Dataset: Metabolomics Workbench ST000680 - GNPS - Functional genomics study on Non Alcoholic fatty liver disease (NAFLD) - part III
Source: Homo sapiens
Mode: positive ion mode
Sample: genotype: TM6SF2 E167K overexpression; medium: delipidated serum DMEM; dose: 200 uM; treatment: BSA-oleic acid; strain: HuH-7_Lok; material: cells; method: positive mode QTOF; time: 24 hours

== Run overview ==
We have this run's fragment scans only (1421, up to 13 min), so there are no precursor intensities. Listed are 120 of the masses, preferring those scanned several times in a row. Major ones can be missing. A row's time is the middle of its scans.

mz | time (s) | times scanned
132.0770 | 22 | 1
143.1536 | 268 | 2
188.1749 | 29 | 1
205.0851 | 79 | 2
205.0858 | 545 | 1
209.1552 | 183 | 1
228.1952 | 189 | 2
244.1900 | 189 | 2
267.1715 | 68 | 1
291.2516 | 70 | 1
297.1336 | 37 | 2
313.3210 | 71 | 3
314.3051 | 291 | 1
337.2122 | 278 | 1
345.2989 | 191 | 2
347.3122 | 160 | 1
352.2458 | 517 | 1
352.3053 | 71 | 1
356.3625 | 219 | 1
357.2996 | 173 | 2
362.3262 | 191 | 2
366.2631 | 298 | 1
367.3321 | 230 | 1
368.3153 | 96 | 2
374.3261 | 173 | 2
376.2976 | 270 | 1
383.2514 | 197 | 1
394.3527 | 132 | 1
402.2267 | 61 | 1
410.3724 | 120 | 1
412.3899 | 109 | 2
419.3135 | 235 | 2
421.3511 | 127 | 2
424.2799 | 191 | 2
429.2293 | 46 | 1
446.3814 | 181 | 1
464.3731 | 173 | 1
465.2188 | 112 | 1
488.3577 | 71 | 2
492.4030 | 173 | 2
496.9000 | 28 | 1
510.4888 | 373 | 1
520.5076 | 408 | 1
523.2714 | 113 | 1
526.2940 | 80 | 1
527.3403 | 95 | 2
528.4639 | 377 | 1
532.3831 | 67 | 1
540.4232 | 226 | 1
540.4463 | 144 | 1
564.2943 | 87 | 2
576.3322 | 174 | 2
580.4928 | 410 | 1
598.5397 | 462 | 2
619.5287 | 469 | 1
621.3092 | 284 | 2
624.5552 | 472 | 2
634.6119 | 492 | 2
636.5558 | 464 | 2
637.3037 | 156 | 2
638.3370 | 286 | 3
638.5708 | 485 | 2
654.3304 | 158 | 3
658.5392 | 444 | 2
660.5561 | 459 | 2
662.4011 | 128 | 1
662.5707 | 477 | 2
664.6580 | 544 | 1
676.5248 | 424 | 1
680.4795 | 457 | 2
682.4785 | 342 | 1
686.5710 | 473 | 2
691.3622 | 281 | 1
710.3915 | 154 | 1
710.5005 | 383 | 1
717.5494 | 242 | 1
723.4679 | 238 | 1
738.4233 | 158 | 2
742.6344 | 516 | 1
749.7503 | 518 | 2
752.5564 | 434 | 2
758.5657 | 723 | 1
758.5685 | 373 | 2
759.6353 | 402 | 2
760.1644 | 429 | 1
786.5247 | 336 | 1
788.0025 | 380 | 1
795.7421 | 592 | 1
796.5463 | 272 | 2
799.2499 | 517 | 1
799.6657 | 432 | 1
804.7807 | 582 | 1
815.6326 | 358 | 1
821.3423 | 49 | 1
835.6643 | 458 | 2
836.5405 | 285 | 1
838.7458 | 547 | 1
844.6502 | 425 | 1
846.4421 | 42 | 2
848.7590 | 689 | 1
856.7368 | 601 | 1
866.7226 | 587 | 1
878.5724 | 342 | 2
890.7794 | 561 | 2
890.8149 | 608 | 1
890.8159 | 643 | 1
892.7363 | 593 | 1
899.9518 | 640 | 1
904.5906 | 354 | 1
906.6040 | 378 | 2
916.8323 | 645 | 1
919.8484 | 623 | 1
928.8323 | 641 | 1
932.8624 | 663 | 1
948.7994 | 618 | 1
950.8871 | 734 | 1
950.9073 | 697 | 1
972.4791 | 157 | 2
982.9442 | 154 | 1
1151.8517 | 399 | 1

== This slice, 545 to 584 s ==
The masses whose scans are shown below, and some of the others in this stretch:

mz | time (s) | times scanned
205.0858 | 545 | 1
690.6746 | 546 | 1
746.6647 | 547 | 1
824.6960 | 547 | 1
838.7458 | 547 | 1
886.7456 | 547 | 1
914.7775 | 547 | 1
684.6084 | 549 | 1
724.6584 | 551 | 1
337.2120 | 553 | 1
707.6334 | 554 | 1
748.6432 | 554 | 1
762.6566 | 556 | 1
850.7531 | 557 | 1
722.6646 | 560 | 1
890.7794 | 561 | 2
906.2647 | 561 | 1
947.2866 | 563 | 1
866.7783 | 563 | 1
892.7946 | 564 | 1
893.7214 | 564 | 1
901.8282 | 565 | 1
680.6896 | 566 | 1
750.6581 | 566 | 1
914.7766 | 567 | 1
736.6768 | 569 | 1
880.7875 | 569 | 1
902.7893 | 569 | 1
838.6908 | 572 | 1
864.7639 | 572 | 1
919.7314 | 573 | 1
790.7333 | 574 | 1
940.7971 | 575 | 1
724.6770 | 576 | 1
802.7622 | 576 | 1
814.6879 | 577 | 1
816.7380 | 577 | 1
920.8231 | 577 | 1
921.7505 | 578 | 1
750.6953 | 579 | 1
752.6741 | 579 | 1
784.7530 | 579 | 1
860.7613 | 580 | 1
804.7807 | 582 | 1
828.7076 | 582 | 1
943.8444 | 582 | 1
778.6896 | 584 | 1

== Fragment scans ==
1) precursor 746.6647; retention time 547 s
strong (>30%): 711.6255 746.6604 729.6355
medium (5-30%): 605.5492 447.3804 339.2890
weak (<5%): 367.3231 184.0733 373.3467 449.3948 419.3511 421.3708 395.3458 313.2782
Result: Likely formula C47H84O5 ([M+NH4]+, ion C47H88NO5+). Class: Glycerolipids.
Peak assignments: 339.2890 C21H39O3+; 373.3467 C26H45O+; 447.3804 C29H51O3+; 605.5492 C39H73O4+; 711.6255 C47H83O4+ (H2O + NH3 lost); 729.6355 C47H85O5+ (NH3 lost); 746.6604 precursor

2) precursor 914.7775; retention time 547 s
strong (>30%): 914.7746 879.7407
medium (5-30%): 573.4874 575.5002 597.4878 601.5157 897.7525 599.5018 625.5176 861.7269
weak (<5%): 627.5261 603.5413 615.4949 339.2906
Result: Best ion formula, uncertain: C57H104NO7+.
Peak assignments: 573.4874 C37H65O4+; 575.5002 C37H67O4+; 597.4878 C39H65O4+; 599.5018 C39H67O4+; 601.5157 C39H69O4+; 625.5176 C41H69O4+; 861.7269 C57H97O5+ (2 H2O + NH3 lost); 879.7407 C57H99O6+ (H2O + NH3 lost); 897.7525 C57H101O7+ (NH3 lost); 914.7746 precursor

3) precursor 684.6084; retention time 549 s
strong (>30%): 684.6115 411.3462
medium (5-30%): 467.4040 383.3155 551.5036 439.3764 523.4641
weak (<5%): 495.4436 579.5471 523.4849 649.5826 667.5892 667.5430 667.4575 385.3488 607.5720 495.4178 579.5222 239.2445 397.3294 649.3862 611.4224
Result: Likely formula C41H78O6 ([M+NH4]+, ion C41H82NO6+). Class: Glycerolipids.
Peak assignments: 383.3155 C23H43O4+; 411.3462 C25H47O4+; 439.3764 C27H51O4+; 495.4436 C31H59O4+; 551.5036 C35H67O4+; 667.5892 C41H79O6+ (NH3 lost); 684.6115 precursor

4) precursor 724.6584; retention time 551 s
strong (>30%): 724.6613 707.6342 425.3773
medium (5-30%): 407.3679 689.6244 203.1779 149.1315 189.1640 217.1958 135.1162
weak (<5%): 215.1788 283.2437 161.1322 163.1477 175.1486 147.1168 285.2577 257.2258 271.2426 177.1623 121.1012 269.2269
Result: Likely formula C48H82O3 ([M+NH4]+, ion C48H86NO3+).
Peak assignments: 121.1012 C9H13+; 135.1162 C10H15+; 147.1168 C11H15+; 149.1315 C11H17+; 161.1322 C12H17+; 163.1477 C12H19+; 175.1486 C13H19+; 189.1640 C14H21+; 215.1788 C16H23+; 217.1958 C16H25+; 257.2258 C19H29+; 269.2269 C20H29+; 271.2426 C20H31+; 283.2437 C21H31+; 285.2577 C21H33+; 407.3679 C30H47+; 425.3773 C30H49O+; 689.6244 C48H81O2+ (H2O + NH3 lost); 707.6342 C48H83O3+ (NH3 lost); 724.6613 precursor

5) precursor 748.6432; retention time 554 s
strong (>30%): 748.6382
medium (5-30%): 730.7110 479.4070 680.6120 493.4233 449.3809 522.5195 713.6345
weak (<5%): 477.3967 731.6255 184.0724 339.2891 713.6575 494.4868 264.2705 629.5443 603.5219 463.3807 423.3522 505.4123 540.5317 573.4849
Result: Formula only (level 4): ion C46H86NO6+; adduct uncertain.
Peak assignments: 339.2891 C21H39O3+; 449.3809 C25H53O6+; 463.3807 C29H51O4+; 477.3967 C30H53O4+; 479.4070 C30H55O4+; 493.4233 C31H57O4+; 494.4868 C36H62+•; 505.4123 C31H55NO4+•; 540.5317 C34H70NO3+; 573.4849 C37H65O4+; 603.5219 C38H69NO4+•; 713.6345 C46H83NO4+•; 748.6382 precursor

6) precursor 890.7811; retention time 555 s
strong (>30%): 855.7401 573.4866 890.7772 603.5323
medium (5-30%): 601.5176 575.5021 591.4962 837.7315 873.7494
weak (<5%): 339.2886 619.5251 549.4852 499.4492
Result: Best ion formula, uncertain: C55H104NO7+.
Peak assignments: 339.2886 C21H39O3+; 573.4866 C37H65O4+; 575.5021 C37H67O4+; 591.4962 C37H67O5+; 601.5176 C39H69O4+; 603.5323 C39H71O4+; 837.7315 C55H97O5+ (2 H2O + NH3 lost); 855.7401 C55H99O6+ (H2O + NH3 lost); 873.7494 C55H101O7+ (NH3 lost); 890.7772 precursor

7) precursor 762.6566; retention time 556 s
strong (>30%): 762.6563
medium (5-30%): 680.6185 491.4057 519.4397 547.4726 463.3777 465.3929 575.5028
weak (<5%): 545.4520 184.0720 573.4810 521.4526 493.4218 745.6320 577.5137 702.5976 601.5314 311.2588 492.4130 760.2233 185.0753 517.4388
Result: Ion formula C47H88NO6+; adduct and structure open. Class: Glycerolipids.
Peak assignments: 311.2588 C19H35O3+; 463.3777 C29H51O4+; 465.3929 C29H53O4+; 493.4218 C31H57O4+; 519.4397 C33H59O4+; 521.4526 C33H61O4+; 547.4726 C35H63O4+; 575.5028 C37H67O4+; 680.6185 C42H82NO5+ (C5H6O lost); 745.6320 C47H85O6+ (NH3 lost); 762.6563 precursor

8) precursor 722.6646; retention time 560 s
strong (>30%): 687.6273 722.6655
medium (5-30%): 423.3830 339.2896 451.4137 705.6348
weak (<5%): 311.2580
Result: Likely formula C45H84O5 ([M+NH4]+, ion C45H88NO5+).
Peak assignments: 339.2896 C21H39O3+; 423.3830 C27H51O3+; 451.4137 C29H55O3+; 687.6273 C45H83O4+ (H2O + NH3 lost); 705.6348 C45H85O5+ (NH3 lost); 722.6655 precursor

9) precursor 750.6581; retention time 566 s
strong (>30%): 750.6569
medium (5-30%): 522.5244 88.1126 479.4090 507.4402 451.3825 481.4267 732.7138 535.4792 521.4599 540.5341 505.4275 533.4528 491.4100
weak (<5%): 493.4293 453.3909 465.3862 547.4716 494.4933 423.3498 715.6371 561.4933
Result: Ion formula C46H88NO6+; adduct and structure open.
Peak assignments: 453.3909 C28H53O4+; 479.4090 C30H55O4+; 481.4267 C30H57O4+; 491.4100 C31H55O4+; 494.4933 C32H64NO2+; 505.4275 C32H57O4+; 507.4402 C32H59O4+; 522.5244 C34H68NO2+; 533.4528 C34H61O4+; 540.5341 C34H70NO3+; 547.4716 C35H63O4+; 750.6569 precursor

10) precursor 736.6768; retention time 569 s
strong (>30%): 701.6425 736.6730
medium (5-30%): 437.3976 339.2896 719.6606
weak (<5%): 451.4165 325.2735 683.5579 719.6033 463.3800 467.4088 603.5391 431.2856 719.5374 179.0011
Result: Likely formula C46H86O5 ([M+NH4]+, ion C46H90NO5+).
Peak assignments: 325.2735 C20H37O3+; 339.2896 C21H39O3+; 437.3976 C28H53O3+; 451.4165 C29H55O3+; 701.6425 C46H85O4+ (H2O + NH3 lost); 736.6730 precursor

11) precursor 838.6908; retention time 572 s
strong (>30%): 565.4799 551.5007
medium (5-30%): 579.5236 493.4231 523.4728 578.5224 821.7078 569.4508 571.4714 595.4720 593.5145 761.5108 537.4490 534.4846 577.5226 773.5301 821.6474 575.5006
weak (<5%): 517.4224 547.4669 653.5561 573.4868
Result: Ion formula C53H92NO6+; adduct and structure open. Class: Glycerolipids.
Peak assignments: 493.4231 C31H57O4+; 517.4224 C33H57O4+; 523.4728 C33H63O4+; 534.4846 C34H64NO3+; 537.4490 C33H61O5+; 551.5007 C35H67O4+; 565.4799 C35H65O5+; 571.4714 C37H63O4+; 575.5006 C37H67O4+; 593.5145 C37H69O5+; 595.4720 C39H63O4+

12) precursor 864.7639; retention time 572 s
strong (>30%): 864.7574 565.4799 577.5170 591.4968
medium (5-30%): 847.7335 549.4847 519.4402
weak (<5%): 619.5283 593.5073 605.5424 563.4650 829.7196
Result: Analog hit: TG 50:2 | [M+NH4]+ | delta +15.9949 | +O. Ion C53H102NO7+, neutral C53H98O7. Suggests an extra oxygen (hydroxylated or oxidized form). The link is tentative.
Peak assignments: 549.4847 C35H65O4+; 563.4650 C35H63O5+; 565.4799 C35H65O5+; 577.5170 C37H69O4+; 591.4968 C37H67O5+; 619.5283 C39H71O5+; 847.7335 C53H99O7+ (NH3 lost); 864.7574 precursor

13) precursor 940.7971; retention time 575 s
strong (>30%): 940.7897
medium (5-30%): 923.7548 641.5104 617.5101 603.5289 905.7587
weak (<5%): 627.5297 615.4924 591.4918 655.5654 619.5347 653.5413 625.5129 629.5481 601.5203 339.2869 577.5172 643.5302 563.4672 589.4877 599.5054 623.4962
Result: Ion formula C59H106NO7+; adduct and structure open. Class: Glycerolipids.
Peak assignments: 339.2869 C21H39O3+; 563.4672 C35H63O5+; 577.5172 C37H69O4+; 599.5054 C39H67O4+; 601.5203 C39H69O4+; 617.5101 C39H69O5+; 629.5481 C41H73O4+; 641.5104 C41H69O5+; 643.5302 C41H71O5+; 653.5413 C42H71NO4+•; 655.5654 C43H75O4+; 905.7587 C59H101O6+ (H2O + NH3 lost); 940.7897 precursor

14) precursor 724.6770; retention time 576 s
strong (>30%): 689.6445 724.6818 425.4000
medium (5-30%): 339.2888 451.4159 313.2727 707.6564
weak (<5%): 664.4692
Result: [M+NH4]+ of DG 42:1, C45H86O5 (rule-based lipid annotation). Sum composition; the individual chains are not resolved.
Peak assignments: 313.2727 C19H37O3+; 339.2888 C21H39O3+; 425.4000 C27H53O3+; 451.4159 C29H55O3+; 689.6445 C45H85O4+ (H2O + NH3 lost); 707.6564 C45H87O5+ (NH3 lost); 724.6818 precursor

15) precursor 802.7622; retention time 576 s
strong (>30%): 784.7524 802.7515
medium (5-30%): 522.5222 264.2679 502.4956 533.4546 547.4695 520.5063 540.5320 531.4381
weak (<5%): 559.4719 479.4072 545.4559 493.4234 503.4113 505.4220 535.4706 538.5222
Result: Likely formula C52H99NO4 ([M+H]+, ion C52H100NO4+).
Structure candidates for C52H99NO4 [M+H]+, most likely first: CCCCCCCCC=CCCCCCCCC(=O)OCC(NC(=O)CCCCCCCCCCCCCCC)C(O)C=CCCCCCCCCCCCCC, p=0.37; CCCCCCCCC=CCCCCCCCC(=O)NC(COC(=O)CCCCCCCCCCCCCCC)C(O)C=CCCCCCCCCCCCCC, p=0.06; other, p=0.57
Peak assignments: 264.2679 C18H34N+; 502.4956 C34H64NO+; 520.5063 C34H66NO2+; 522.5222 C34H68NO2+; 533.4546 C34H61O4+; 540.5320 C34H70NO3+; 547.4695 C35H63O4+; 784.7524 C52H98NO3+ (H2O lost)

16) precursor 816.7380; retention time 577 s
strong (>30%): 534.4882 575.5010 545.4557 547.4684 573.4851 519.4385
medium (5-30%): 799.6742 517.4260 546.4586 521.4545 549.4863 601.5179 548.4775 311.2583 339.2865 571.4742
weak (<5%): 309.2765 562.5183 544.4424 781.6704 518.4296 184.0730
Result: Best ion formula, uncertain: C52H98NO5+.
Peak assignments: 311.2583 C19H35O3+; 517.4260 C33H57O4+; 519.4385 C33H59O4+; 521.4545 C33H61O4+; 534.4882 C34H64NO3+; 545.4557 C35H61O4+; 547.4684 C35H63O4+; 549.4863 C35H65O4+; 562.5183 C36H68NO3+; 573.4851 C37H65O4+; 575.5010 C37H67O4+; 601.5179 C39H69O4+

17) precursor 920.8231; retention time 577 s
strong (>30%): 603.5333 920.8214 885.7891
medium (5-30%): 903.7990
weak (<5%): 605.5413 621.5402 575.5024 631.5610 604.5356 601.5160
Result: Best ion formula, uncertain: C57H110NO7+.
Peak assignments: 603.5333 C39H71O4+; 885.7891 C57H105O6+ (H2O + NH3 lost); 903.7990 C57H107O7+ (NH3 lost); 920.8214 precursor

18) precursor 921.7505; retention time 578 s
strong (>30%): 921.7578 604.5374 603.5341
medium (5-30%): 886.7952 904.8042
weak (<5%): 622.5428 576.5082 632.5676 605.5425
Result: Best ion formula, uncertain: C57H102NaO7+.

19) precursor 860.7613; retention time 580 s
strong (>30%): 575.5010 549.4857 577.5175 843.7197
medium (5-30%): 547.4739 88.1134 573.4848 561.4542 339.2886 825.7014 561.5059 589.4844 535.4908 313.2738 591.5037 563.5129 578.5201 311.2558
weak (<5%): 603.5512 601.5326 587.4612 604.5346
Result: Best ion formula, uncertain: C54H102NO6+.
Peak assignments: 311.2558 C19H35O3+; 313.2738 C19H37O3+; 339.2886 C21H39O3+; 547.4739 C35H63O4+; 549.4857 C35H65O4+; 561.4542 C35H61O5+; 561.5059 C33H69O6+; 573.4848 C37H65O4+; 575.5010 C37H67O4+; 577.5175 C37H69O4+; 589.4844 C37H65O5+

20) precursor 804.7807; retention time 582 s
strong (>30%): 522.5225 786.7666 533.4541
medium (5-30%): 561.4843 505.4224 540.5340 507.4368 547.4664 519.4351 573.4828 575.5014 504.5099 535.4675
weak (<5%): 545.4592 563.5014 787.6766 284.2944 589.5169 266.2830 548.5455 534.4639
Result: Best ion formula, uncertain: C52H102NO4+.
Structure candidates for C52H101NO4 [M+H]+, most likely first: CCCCCCCCC=CCCCCCCCC(=O)OCC(NC(=O)CCCCCCCCCCCCCCC)C(O)CCCCCCCCCCCCCCC (in silico), p=0.14; other, p=0.86
Peak assignments: 522.5225 C34H68NO2+; 540.5340 C34H70NO3+; 786.7666 C52H100NO3+ (H2O lost)

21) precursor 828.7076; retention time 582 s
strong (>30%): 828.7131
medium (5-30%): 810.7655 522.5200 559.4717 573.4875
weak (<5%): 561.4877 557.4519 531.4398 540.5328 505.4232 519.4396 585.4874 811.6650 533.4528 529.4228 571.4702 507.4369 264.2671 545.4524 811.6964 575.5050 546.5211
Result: Ion formula C52H94NO6+; adduct and structure open. Class: Glycerolipids.
Peak assignments: 264.2671 C18H34N+; 505.4232 C32H57O4+; 519.4396 C33H59O4+; 529.4228 C34H57O4+; 531.4398 C34H59O4+; 533.4528 C34H61O4+; 540.5328 C34H70NO3+; 545.4524 C35H61O4+; 546.5211 C36H68NO2+; 559.4717 C36H63O4+; 561.4877 C36H65O4+; 571.4702 C37H63O4+; 573.4875 C37H65O4+; 575.5050 C37H67O4+; 585.4874 C38H65O4+; 828.7131 precursor

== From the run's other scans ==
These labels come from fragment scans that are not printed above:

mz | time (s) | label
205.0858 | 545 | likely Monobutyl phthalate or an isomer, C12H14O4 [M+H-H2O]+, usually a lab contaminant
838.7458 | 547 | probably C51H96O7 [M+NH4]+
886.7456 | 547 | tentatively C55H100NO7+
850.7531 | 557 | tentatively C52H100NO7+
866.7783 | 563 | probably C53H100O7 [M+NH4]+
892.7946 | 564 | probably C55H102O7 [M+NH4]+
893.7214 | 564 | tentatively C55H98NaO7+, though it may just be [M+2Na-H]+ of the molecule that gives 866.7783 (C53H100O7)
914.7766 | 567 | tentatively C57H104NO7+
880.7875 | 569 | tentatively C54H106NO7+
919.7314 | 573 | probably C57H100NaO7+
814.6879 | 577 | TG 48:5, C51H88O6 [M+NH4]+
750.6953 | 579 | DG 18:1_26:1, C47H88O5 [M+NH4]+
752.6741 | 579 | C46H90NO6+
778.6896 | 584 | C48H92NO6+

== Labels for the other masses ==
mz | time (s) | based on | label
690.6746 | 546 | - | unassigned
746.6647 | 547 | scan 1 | probably C47H84O5 [M+NH4]+
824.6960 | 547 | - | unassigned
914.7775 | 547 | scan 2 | tentatively C57H104NO7+
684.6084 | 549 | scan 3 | probably C41H78O6 [M+NH4]+
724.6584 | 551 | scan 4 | probably C48H82O3 [M+NH4]+
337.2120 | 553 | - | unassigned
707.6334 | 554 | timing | probably [M+H]+ of the molecule that gives 724.6584 (C48H82O3)
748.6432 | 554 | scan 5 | C46H86NO6+
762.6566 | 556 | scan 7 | C47H88NO6+
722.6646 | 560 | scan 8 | probably C45H84O5 [M+NH4]+
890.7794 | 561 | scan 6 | tentatively C55H104NO7+
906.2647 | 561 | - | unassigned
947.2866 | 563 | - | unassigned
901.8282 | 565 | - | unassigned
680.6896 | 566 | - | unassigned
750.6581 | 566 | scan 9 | C46H88NO6+
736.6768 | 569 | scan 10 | probably C46H86O5 [M+NH4]+
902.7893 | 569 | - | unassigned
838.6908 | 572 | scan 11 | C53H92NO6+
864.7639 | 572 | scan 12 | probably C53H98O7 [M+NH4]+
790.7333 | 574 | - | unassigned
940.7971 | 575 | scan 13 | C59H106NO7+
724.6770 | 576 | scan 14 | DG 42:1, C45H86O5 [M+NH4]+
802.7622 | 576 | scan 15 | probably C52H99NO4 [M+H]+
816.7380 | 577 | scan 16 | tentatively C52H98NO5+
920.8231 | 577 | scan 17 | tentatively C57H110NO7+
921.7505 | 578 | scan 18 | tentatively C57H102NaO7+
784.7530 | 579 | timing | probably [M+H-H2O]+ of the molecule that gives 802.7622 (C52H99NO4)
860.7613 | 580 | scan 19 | tentatively C54H102NO6+
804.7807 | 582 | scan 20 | tentatively C52H102NO4+
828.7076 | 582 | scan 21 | C52H94NO6+
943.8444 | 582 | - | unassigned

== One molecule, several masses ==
- At 551 s, 2 masses probably come from one molecule, C48H82O3: 724.6584 [M+NH4]+ and 707.6334 [M+H]+.
- At 576 s, 2 masses probably come from one molecule, C52H99NO4: 802.7622 [M+H]+ and 784.7530 [M+H-H2O]+.